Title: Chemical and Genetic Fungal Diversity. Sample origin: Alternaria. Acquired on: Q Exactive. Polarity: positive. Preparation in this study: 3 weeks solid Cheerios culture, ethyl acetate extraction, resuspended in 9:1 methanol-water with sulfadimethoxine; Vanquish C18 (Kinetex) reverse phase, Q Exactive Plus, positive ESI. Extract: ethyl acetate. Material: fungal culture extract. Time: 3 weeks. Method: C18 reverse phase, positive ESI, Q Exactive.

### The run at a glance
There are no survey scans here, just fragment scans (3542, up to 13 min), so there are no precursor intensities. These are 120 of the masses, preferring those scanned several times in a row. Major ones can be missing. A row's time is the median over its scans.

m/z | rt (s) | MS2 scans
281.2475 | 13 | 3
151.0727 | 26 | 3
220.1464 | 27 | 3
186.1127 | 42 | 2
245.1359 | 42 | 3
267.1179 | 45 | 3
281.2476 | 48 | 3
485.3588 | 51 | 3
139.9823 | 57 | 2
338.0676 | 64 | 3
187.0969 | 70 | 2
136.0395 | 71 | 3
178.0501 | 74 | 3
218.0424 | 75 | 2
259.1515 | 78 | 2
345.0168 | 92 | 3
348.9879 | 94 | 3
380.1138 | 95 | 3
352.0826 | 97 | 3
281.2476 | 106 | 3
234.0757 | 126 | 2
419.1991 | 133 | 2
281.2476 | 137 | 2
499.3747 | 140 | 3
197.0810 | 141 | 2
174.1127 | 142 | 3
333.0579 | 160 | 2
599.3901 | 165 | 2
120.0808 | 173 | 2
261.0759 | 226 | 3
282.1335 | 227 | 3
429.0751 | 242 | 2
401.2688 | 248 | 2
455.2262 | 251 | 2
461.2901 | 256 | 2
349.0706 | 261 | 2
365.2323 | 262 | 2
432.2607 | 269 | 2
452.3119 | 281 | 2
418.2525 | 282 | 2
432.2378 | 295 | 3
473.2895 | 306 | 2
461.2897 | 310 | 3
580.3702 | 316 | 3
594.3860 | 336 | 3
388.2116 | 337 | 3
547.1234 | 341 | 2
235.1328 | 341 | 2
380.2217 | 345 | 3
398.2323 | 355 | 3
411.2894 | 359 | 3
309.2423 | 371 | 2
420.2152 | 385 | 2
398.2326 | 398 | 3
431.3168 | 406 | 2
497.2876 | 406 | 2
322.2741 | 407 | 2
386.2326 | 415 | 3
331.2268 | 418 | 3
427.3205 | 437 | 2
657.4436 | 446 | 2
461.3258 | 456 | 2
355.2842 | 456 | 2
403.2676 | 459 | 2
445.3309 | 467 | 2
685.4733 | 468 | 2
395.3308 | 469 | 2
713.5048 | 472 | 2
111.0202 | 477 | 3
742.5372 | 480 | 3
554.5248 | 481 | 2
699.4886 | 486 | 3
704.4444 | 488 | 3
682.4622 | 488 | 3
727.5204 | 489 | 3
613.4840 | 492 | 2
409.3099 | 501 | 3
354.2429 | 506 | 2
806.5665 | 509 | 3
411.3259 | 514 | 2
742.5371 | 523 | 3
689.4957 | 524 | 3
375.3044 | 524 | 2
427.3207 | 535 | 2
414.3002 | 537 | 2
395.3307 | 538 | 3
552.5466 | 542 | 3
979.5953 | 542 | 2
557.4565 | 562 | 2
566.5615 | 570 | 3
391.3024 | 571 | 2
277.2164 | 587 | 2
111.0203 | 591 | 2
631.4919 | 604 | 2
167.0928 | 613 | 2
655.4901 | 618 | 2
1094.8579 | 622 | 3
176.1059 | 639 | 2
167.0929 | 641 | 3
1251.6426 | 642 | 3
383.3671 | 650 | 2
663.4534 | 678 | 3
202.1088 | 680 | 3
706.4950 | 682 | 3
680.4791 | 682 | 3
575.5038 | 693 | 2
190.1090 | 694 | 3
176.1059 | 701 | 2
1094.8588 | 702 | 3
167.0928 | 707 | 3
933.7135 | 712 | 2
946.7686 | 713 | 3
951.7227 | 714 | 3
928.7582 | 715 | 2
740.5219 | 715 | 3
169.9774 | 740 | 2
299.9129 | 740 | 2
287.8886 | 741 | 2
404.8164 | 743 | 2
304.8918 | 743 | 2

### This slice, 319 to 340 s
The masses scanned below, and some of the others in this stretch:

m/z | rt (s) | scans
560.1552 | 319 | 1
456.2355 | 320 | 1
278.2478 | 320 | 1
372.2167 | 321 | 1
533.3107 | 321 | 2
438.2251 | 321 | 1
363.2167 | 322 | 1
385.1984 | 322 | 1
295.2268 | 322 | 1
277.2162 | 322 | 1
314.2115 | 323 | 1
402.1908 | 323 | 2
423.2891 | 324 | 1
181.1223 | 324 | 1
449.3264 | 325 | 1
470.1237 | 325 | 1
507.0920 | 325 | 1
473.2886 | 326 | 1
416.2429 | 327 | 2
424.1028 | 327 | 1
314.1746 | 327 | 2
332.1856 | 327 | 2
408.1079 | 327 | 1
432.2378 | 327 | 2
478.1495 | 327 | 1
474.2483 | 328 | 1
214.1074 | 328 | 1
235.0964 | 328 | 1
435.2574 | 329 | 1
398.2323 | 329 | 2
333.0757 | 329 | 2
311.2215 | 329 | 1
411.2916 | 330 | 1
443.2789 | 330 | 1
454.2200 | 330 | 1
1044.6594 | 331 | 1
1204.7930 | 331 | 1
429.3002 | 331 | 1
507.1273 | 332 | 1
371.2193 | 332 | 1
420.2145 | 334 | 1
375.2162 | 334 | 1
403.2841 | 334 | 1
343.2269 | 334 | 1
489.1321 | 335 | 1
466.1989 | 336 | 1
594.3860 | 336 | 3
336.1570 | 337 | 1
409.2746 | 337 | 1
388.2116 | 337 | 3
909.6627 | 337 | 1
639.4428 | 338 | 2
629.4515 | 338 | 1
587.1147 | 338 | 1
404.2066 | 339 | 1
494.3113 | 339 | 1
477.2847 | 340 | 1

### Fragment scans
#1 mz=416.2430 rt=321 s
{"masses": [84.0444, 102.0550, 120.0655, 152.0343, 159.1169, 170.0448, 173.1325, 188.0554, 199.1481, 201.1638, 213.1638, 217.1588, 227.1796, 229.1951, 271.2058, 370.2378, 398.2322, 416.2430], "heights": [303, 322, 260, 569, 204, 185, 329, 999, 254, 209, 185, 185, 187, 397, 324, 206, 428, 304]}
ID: The ion is C24H34NO5+.
Annotated peaks: 416.2430 precursor; 398.2322 C24H32NO4+ (loss of H2O); 370.2378 C23H32NO3+ (loss of CH2O2); 271.2058 C19H27O+; 229.1951 C17H25+; 227.1796 C17H23+; 217.1588 C15H21O+; 213.1638 C16H21+; 201.1638 C15H21+; 199.1481 C15H19+; 188.0554 C7H10NO5+; 173.1325 C13H17+; 170.0448 C7H8NO4+; 159.1169 C12H15+; 152.0343 C7H6NO3+; 120.0655 C4H10NO3+; 102.0550 C4H8NO2+; 84.0444 C4H6NO+

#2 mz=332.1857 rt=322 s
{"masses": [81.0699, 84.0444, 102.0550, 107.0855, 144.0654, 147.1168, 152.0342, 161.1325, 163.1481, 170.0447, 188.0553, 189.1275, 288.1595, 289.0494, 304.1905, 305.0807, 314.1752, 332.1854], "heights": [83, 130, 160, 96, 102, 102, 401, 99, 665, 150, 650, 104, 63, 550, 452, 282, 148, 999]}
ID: The ion is C19H26NO4+.
Annotated peaks: 332.1854 precursor; 314.1752 C19H24NO3+ (loss of H2O); 304.1905 C18H26NO3+ (loss of CO); 288.1595 C17H22NO3+ (loss of C2H4O); 189.1275 C13H17O+; 170.0447 C7H8NO4+; 163.1481 C12H19+; 161.1325 C12H17+; 152.0342 C7H6NO3+; 147.1168 C11H15+; 144.0654 C6H10NO3+; 107.0855 C8H11+; 102.0550 C4H8NO2+; 84.0444 C4H6NO+; 81.0699 C6H9+

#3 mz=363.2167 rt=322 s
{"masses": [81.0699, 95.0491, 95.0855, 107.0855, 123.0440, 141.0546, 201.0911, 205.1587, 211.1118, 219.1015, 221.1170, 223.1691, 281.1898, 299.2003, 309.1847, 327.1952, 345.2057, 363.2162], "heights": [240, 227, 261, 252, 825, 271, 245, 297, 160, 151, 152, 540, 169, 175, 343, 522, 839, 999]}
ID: Likely formula C21H30O5 ([M+H]+, ion C21H31O5+).
Annotated peaks: 363.2162 precursor; 345.2057 C21H29O4+ (loss of H2O); 327.1952 C21H27O3+ (loss of 2 H2O); 309.1847 C21H25O2+ (loss of 3 H2O); 299.2003 C20H27O2+ (loss of CH2O2 + H2O); 281.1898 C20H25O+; 223.1691 C14H23O2+; 221.1170 C13H17O3+; 219.1015 C13H15O3+; 205.1587 C14H21O+; 201.0911 C13H13O2+; 141.0546 C7H9O3+; 123.0440 C7H7O2+; 107.0855 C8H11+; 95.0855 C7H11+; 95.0491 C6H7O+; 81.0699 C6H9+
Candidates for C21H30O5 [M+H]+, with the chance of each: 0.08 Tricycloalternarene K, CC(CCCC(C)C1=CCC2(C)OC3=C(CC12)C(=O)CCC3O)C(=O)O; 0.04 CC(CCCC(C)C1=CCC2(C)OC3=C(CC12)C(=O)C(O)CC3)C(=O)O; 0.03 CC(C=O)=CCCC(C)C1=CCC(C)(O)C1CC1=C(O)CCC(O)C1=O; 0.85 other

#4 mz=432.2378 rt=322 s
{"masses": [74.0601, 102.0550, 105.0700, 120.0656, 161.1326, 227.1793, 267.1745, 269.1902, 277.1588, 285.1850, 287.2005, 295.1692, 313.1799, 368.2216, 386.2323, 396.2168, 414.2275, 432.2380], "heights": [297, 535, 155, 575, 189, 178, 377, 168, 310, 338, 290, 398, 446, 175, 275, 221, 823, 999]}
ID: The ion is C24H34NO6+.
Annotated peaks: 432.2380 precursor; 414.2275 C24H32NO5+ (loss of H2O); 396.2168 C24H30NO4+ (loss of 2 H2O); 386.2323 C23H32NO4+ (loss of CH2O2); 368.2216 C23H30NO3+ (loss of CH2O2 + H2O); 313.1799 C20H25O3+; 295.1692 C20H23O2+; 287.2005 C19H27O2+; 285.1850 C19H25O2+; 269.1902 C19H25O+; 267.1745 C19H23O+; 227.1793 C17H23+; 161.1326 C12H17+; 120.0656 C4H10NO3+; 105.0700 C8H9+; 102.0550 C4H8NO2+; 74.0601 C3H8NO+

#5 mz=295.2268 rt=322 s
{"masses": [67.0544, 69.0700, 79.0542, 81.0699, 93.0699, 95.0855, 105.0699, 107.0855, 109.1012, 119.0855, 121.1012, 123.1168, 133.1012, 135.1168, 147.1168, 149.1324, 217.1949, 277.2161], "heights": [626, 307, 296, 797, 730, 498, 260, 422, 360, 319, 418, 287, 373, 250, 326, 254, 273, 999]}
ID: The ion is C18H31O3+.
Annotated peaks: 277.2161 C18H29O2+ (loss of H2O); 217.1949 C16H25+ (loss of C2H6O3); 149.1324 C11H17+; 147.1168 C11H15+; 135.1168 C10H15+; 133.1012 C10H13+; 123.1168 C9H15+; 121.1012 C9H13+; 119.0855 C9H11+; 109.1012 C8H13+; 107.0855 C8H11+; 105.0699 C8H9+; 95.0855 C7H11+; 93.0699 C7H9+; 81.0699 C6H9+; 79.0542 C6H7+; 69.0700 C5H9+; 67.0544 C5H7+

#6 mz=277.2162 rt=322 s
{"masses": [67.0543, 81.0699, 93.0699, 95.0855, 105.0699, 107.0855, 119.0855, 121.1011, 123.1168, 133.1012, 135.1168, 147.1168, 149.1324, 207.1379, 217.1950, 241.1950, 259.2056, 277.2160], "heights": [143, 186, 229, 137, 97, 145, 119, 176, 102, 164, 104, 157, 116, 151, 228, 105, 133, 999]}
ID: The ion is C18H29O2+.
Annotated peaks: 277.2160 precursor; 259.2056 C18H27O+ (loss of H2O); 241.1950 C18H25+ (loss of 2 H2O); 217.1950 C16H25+ (loss of C2H4O2); 207.1379 C13H19O2+ (loss of C5H10); 149.1324 C11H17+; 147.1168 C11H15+; 135.1168 C10H15+; 133.1012 C10H13+; 123.1168 C9H15+; 121.1011 C9H13+; 119.0855 C9H11+; 107.0855 C8H11+; 105.0699 C8H9+; 95.0855 C7H11+; 93.0699 C7H9+; 81.0699 C6H9+; 67.0543 C5H7+

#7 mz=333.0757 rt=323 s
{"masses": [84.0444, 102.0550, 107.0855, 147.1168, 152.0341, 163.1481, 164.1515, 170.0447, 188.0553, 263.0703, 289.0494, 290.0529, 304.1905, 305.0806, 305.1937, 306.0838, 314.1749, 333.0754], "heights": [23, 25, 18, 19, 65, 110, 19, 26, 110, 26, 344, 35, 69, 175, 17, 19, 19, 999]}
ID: Likely formula C20H12O5 ([M+H]+, ion C20H13O5+).
Annotated peaks: 333.0754 precursor; 305.0806 C19H13O4+ (loss of CO); 263.0703 C17H11O3+ (loss of C3H2O2)

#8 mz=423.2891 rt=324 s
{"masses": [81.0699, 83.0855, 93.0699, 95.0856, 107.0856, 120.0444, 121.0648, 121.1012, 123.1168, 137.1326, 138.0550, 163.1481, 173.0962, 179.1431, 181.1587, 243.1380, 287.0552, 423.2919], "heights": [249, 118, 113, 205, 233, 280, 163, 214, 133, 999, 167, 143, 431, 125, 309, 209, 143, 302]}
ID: Tentative composition C28H39O3+.
Annotated peaks: 423.2919 precursor; 243.1380 C16H19O2+; 181.1587 C12H21O+; 179.1431 C12H19O+; 173.0962 C12H13O+; 163.1481 C12H19+; 137.1326 C10H17+; 123.1168 C9H15+; 121.1012 C9H13+; 121.0648 C8H9O+; 107.0856 C8H11+; 95.0856 C7H11+; 93.0699 C7H9+; 83.0855 C6H11+; 81.0699 C6H9+

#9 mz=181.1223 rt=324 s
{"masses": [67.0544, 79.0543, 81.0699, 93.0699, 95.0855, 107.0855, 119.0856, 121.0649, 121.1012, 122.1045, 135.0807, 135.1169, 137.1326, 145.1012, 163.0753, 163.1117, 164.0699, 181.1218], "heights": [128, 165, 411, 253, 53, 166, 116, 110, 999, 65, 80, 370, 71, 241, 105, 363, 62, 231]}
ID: Likely formula C11H16O2 ([M+H]+, ion C11H17O2+).
Annotated peaks: 181.1218 precursor; 163.1117 C11H15O+ (loss of H2O); 145.1012 C11H13+ (loss of 2 H2O); 137.1326 C10H17+ (loss of CO2); 135.1169 C10H15+ (loss of CH2O2); 135.0807 C9H11O+ (loss of C2H6O); 121.1012 C9H13+ (loss of C2H4O2); 121.0649 C8H9O+ (loss of C3H8O); 119.0856 C9H11+ (loss of C2H6O2); 107.0855 C8H11+ (loss of C3H6O2); 95.0855 C7H11+ (loss of C4H6O2); 93.0699 C7H9+ (loss of C4H8O2); 81.0699 C6H9+; 79.0543 C6H7+; 67.0544 C5H7+

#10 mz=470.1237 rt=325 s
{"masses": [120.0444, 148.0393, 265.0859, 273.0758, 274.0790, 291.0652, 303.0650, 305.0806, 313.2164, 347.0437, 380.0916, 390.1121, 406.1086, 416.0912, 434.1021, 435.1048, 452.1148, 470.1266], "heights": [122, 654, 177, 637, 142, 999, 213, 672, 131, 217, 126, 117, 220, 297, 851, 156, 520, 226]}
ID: Likely formula C27H19NO7 ([M+H]+, ion C27H20NO7+).
Annotated peaks: 470.1266 precursor; 434.1021 C27H16NO5+ (loss of 2 H2O); 416.0912 C27H14NO4+ (loss of 3 H2O); 406.1086 C26H16NO4+ (loss of CH2O2 + H2O); 390.1121 C26H16NO3+ (loss of CH4O4); 380.0916 C24H14NO4+ (loss of C3H6O3); 305.0806 C19H13O4+; 303.0650 C19H11O4+; 291.0652 C18H11O4+; 273.0758 C15H13O5+; 265.0859 C17H13O3+; 148.0393 C8H6NO2+; 120.0444 C7H6NO+

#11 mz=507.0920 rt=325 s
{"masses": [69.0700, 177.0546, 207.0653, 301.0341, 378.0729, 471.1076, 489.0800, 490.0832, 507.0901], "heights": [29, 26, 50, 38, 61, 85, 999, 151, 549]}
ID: Tentative composition C26H19O11+.

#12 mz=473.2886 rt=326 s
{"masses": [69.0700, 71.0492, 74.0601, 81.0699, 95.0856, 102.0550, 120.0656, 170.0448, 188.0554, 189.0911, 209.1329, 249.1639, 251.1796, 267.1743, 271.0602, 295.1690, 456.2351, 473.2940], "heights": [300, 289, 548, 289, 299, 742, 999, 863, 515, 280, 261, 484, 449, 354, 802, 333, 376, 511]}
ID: Small ions: 170.0448 C7H8NO4+, 120.0656 C4H10NO3+, 102.0550 C4H8NO2+, 95.0856 C7H11+, 81.0699 C6H9+, 74.0601 C3H8NO+, 71.0492 C4H7O+, 69.0700 C5H9+. No formula scored well. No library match.

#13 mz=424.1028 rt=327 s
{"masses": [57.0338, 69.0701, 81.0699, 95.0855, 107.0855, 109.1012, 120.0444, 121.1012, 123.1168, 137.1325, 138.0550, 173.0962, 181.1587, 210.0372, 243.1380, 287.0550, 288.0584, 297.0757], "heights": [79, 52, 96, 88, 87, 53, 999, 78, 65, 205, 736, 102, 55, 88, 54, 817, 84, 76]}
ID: Formula candidates: C22H18NO8+ 0.83; C14H22N3O10S+ 0.09. Assuming C22H18NO8+: fragment formulas: 297.0757 C17H13O5+, 287.0550 C15H11O6+, 173.0962 C12H13O+, 138.0550 C7H8NO2+, 120.0444 C7H6NO+, 107.0855 C8H11+, 81.0699 C6H9+, 69.0701 C5H9+, 57.0338 C3H5O+. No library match.

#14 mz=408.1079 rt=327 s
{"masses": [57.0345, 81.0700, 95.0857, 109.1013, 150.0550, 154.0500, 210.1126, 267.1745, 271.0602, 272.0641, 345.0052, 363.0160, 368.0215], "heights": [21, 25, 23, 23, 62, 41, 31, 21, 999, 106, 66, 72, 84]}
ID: Formula candidates: C22H18NO7+ 0.76. The first would be C22H17NO7 as [M+H]+. Assuming C22H18NO7+: assigned product ions: 271.0602 C15H11O5+, 154.0500 C7H8NO3+, 150.0550 C8H8NO2+. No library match.

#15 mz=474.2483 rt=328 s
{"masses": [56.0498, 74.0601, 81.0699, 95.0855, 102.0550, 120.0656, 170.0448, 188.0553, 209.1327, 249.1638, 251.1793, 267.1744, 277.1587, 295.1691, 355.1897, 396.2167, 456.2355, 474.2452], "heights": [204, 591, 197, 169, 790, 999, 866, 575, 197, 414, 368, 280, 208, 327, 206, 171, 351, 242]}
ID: Tentative composition C24H37NNaO7+. This ion alone may not settle the call.
Annotated peaks: 474.2452 precursor; 456.2355 C24H35NNaO6+ (loss of H2O); 396.2167 C24H30NO4+; 355.1897 C22H27O4+; 267.1744 C19H23O+; 251.1793 C19H23+; 249.1638 C19H21+; 209.1327 C16H17+; 188.0553 C7H10NO5+; 170.0448 C7H8NO4+; 120.0656 C4H10NO3+; 102.0550 C4H8NO2+; 95.0855 C7H11+; 81.0699 C6H9+; 74.0601 C3H8NO+; 56.0498 C3H6N+

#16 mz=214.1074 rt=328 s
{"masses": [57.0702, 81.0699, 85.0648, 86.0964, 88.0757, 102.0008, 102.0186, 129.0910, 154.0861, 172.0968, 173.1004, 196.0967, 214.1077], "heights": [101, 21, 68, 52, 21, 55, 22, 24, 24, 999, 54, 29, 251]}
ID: The ion is C10H16NO4+.
Annotated peaks: 214.1077 precursor; 172.0968 C8H14NO3+ (loss of C2H2O); 86.0964 C5H12N+; 85.0648 C5H9O+; 57.0702 C4H9+

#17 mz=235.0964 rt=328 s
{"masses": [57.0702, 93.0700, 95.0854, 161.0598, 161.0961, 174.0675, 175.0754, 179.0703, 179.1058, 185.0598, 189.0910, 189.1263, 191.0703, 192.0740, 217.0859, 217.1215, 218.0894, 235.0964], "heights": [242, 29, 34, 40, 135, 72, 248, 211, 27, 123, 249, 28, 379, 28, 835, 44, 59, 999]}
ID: Likely formula C13H14O4 ([M+H]+, ion C13H15O4+).
Annotated peaks: 235.0964 precursor; 217.0859 C13H13O3+ (loss of H2O); 191.0703 C11H11O3+ (loss of C2H4O); 189.0910 C12H13O2+ (loss of CH2O2); 185.0598 C12H9O2+; 179.0703 C10H11O3+ (loss of C3H4O); 175.0754 C11H11O2+ (loss of C2H4O2); 161.0961 C11H13O+ (loss of C2H2O3); 161.0598 C10H9O2+ (loss of C3H6O2); 95.0854 C7H11+; 57.0702 C4H9+

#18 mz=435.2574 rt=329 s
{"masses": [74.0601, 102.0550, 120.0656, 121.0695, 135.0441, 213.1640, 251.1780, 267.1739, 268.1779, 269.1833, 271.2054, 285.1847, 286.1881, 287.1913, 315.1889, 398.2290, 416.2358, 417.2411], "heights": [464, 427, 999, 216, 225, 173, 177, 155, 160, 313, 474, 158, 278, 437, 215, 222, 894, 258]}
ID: Small ions: 120.0656 C4H10NO3+, 102.0550 C4H8NO2+, 74.0601 C3H8NO+. No formula scored well. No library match.

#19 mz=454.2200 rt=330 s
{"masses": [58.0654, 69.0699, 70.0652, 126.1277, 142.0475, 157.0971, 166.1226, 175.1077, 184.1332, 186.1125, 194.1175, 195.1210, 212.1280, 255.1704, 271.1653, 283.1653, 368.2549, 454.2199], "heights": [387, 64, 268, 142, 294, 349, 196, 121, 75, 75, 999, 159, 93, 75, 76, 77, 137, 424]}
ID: Likely formula C24H33NO6 ([M+Na]+, ion C24H33NNaO6+). This scan alone may not settle the call.
Annotated peaks: 454.2199 precursor; 212.1280 C11H18NO3+; 194.1175 C11H16NO2+; 186.1125 C9H16NO3+; 184.1332 C10H18NO2+; 166.1226 C10H16NO+; 142.0475 C4H9NNaO3+; 126.1277 C8H16N+; 70.0652 C4H8N+; 69.0699 C5H9+; 58.0654 C3H8N+

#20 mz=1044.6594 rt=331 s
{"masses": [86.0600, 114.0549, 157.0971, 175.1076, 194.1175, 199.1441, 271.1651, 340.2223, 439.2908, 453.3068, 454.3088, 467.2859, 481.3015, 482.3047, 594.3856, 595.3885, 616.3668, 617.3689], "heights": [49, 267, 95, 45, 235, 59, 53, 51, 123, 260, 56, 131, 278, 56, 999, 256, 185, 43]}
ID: Small ions: 157.0971 C7H13N2O2+, 114.0549 C5H8NO2+. No formula scored well. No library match.

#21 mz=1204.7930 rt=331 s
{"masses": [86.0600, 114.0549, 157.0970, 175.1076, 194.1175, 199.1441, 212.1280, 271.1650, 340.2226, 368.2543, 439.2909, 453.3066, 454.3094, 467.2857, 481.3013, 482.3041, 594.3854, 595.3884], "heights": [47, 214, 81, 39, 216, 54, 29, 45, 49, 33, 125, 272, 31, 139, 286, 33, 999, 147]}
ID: Likely formula C30H51N5O7 ([2M+NH4]+, ion C60H106N11O14+). This ion alone may not settle the call.
Annotated peaks: 340.2226 C17H30N3O4+; 271.1650 C13H23N2O4+; 199.1441 C10H19N2O2+; 194.1175 C11H16NO2+; 157.0970 C7H13N2O2+; 114.0549 C5H8NO2+; 86.0600 C4H8NO+

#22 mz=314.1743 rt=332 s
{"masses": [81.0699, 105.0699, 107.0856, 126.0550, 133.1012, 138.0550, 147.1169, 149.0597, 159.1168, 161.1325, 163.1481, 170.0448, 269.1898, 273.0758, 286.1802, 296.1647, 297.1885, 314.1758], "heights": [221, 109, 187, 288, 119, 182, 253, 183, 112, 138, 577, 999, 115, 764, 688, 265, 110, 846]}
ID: The ion is C19H24NO3+.
Annotated peaks: 314.1758 precursor; 296.1647 C19H22NO2+ (loss of H2O); 286.1802 C18H24NO2+ (loss of CO); 163.1481 C12H19+; 161.1325 C12H17+; 159.1168 C12H15+; 149.0597 C9H9O2+; 147.1169 C11H15+; 138.0550 C7H8NO2+; 133.1012 C10H13+; 126.0550 C6H8NO2+; 107.0856 C8H11+; 105.0699 C8H9+; 81.0699 C6H9+

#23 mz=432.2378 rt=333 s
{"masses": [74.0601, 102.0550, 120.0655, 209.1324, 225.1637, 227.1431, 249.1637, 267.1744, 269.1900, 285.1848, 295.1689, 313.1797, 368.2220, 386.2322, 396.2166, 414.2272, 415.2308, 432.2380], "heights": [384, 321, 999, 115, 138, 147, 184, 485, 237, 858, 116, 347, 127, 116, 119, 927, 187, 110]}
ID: Appears at about the same time as scan 19, and the two masses fit one molecule, C24H33NO6, as [M+Na]+ there and [M+H]+ here. So this ion is probably C24H34NO6+.
Annotated peaks: 432.2380 precursor; 414.2272 C24H32NO5+ (loss of H2O); 396.2166 C24H30NO4+ (loss of 2 H2O); 386.2322 C23H32NO4+ (loss of CH2O2); 368.2220 C23H30NO3+ (loss of CH2O2 + H2O); 313.1797 C20H25O3+; 295.1689 C20H23O2+; 285.1848 C19H25O2+; 269.1900 C19H25O+; 267.1744 C19H23O+; 249.1637 C19H21+; 227.1431 C16H19O+; 225.1637 C17H21+; 209.1324 C16H17+; 120.0655 C4H10NO3+; 102.0550 C4H8NO2+; 74.0601 C3H8NO+

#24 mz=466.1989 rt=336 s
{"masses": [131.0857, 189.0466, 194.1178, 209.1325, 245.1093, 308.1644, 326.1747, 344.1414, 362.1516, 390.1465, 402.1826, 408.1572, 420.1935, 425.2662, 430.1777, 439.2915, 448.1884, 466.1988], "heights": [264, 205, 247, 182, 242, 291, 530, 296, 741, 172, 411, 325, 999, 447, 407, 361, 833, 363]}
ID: Losses from the precursor: H2O to 448.1884, 2 H2O to 430.1777, CH2O2 to 420.1935, CH2O2 + H2O to 402.1826. Formula candidates: C23H33NO7P+ 0.75. The first would be C23H32NO7P as [M+H]+. Assuming C23H33NO7P+: assigned ions: 448.1884 C23H31NO6P+, 430.1777 C23H29NO5P+, 420.1935 C22H31NO5P+, 408.1572 C20H27NO6P+, 402.1826 C22H29NO4P+, 390.1465 C20H25NO5P+, 362.1516 C19H25NO4P+, 344.1414 C19H23NO3P+, 326.1747 C20H24NO3+, 308.1644 C20H22NO2+, 209.1325 C16H17+, 194.1178 C11H16NO2+, 131.0857 C10H11+. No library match.

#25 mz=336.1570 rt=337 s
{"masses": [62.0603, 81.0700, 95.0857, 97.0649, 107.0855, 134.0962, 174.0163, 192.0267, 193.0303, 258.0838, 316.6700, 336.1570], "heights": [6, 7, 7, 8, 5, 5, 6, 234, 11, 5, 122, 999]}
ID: The ion is C19H23NNaO3+. This ion alone may not settle the call.

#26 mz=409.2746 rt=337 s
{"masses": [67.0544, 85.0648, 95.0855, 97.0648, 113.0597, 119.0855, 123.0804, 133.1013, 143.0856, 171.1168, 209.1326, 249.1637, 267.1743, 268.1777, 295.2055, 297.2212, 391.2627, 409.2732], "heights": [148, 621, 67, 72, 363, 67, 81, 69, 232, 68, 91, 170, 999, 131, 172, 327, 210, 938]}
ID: Tentative composition C27H37O3+.
Annotated peaks: 409.2732 precursor; 391.2627 C27H35O2+ (loss of H2O); 297.2212 C21H29O+; 295.2055 C21H27O+; 267.1743 C19H23O+; 249.1637 C19H21+; 209.1326 C16H17+; 171.1168 C13H15+; 143.0856 C11H11+; 133.1013 C10H13+; 123.0804 C8H11O+; 119.0855 C9H11+; 113.0597 C6H9O2+; 97.0648 C6H9O+; 95.0855 C7H11+; 85.0648 C5H9O+; 67.0544 C5H7+

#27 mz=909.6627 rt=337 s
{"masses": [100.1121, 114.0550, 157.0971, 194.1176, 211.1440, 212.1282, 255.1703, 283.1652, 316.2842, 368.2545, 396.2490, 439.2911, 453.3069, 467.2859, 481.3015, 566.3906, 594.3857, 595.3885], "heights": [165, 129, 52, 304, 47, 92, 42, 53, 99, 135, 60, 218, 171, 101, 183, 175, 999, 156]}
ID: Small ions: 157.0971 C7H13N2O2+, 114.0550 C5H8NO2+, 100.1121 C6H14N+. No formula scored well. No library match.

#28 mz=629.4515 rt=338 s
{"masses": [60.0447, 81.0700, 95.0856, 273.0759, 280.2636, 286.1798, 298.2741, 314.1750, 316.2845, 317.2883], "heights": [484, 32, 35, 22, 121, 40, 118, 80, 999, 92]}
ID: Small ions: 60.0447 C2H6NO+. Formula candidates: C37H61N2O6+ 0.27. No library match.

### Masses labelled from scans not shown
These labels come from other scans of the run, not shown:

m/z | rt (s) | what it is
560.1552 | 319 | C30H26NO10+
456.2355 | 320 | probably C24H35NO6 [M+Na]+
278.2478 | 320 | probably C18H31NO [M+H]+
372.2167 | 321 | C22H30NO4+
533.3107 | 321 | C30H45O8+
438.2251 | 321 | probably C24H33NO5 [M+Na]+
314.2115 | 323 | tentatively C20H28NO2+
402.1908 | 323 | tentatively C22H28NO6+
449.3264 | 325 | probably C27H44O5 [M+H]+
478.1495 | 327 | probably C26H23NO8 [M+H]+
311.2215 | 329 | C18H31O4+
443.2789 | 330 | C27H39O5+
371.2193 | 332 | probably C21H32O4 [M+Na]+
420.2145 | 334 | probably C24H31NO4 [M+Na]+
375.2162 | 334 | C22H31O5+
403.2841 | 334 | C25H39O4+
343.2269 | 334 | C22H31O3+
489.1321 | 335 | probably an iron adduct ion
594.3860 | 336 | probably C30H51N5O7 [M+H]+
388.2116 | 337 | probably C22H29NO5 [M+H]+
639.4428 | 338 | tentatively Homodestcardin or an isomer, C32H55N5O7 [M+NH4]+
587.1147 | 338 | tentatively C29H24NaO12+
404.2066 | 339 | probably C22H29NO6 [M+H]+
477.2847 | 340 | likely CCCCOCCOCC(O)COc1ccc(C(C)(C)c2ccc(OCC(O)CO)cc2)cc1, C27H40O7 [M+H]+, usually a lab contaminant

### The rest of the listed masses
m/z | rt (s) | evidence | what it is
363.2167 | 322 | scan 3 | probably C21H30O5 [M+H]+
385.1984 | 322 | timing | probably [M+Na]+ of the molecule that gives 363.2167 (C21H30O5)
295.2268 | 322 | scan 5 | C18H31O3+
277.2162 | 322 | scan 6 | C18H29O2+
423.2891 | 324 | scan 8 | tentatively C28H39O3+
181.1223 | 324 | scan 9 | probably C11H16O2 [M+H]+
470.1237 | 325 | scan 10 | probably C27H19NO7 [M+H]+
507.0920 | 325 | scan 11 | tentatively C26H19O11+
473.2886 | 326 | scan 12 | not assigned
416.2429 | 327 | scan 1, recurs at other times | C24H34NO5+ (perhaps background, or a peak's tail)
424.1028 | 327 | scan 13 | not assigned
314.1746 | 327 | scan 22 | C19H24NO3+
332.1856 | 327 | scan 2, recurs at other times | C19H26NO4+ (perhaps background, or a peak's tail)
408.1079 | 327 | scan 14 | not assigned
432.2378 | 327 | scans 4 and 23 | probably C24H33NO6 [M+H]+
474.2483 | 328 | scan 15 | tentatively C24H37NNaO7+
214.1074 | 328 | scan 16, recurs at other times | C10H16NO4+ (perhaps background, or a peak's tail)
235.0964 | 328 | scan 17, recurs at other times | probably C13H14O4 [M+H]+ (perhaps background, or a peak's tail)
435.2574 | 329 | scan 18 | not assigned
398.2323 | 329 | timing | probably [M+H]+ of the molecule that gives 420.2145 (C24H31NO4)
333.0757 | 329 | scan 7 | probably C20H12O5 [M+H]+
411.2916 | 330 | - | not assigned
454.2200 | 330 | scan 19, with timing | probably [M+Na]+ of the molecule that gives 432.2378 (C24H33NO6)
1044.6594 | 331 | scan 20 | not assigned
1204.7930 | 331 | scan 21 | probably C30H51N5O7 [2M+NH4]+
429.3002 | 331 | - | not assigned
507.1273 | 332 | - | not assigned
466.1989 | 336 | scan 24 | not assigned
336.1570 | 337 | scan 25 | probably C19H23NNaO3+
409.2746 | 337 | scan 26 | tentatively C27H37O3+
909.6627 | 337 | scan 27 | not assigned
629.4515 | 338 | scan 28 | not assigned
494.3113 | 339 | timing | probably [M+NH4]+ of the molecule that gives 477.2847 (C27H40O7), usually a lab contaminant

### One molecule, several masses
- At 322 s, 2 masses probably come from one molecule, C21H30O5: 363.2167 [M+H]+ and 385.1984 [M+Na]+.
- At 327 s, 2 masses probably come from one molecule, C24H33NO6: 432.2378 [M+H]+ and 454.2200 [M+Na]+.
- At 334 s, 2 masses probably come from one molecule, C24H31NO4: 420.2145 [M+Na]+ and 398.2323 [M+H]+.
- At 340 s, 2 masses probably come from one molecule, likely CCCCOCCOCC(O)COc1ccc(C(C)(C)c2ccc(OCC(O)CO)cc2)cc1 (C27H40O7), usually a lab contaminant: 477.2847 [M+H]+ and 494.3113 [M+NH4]+.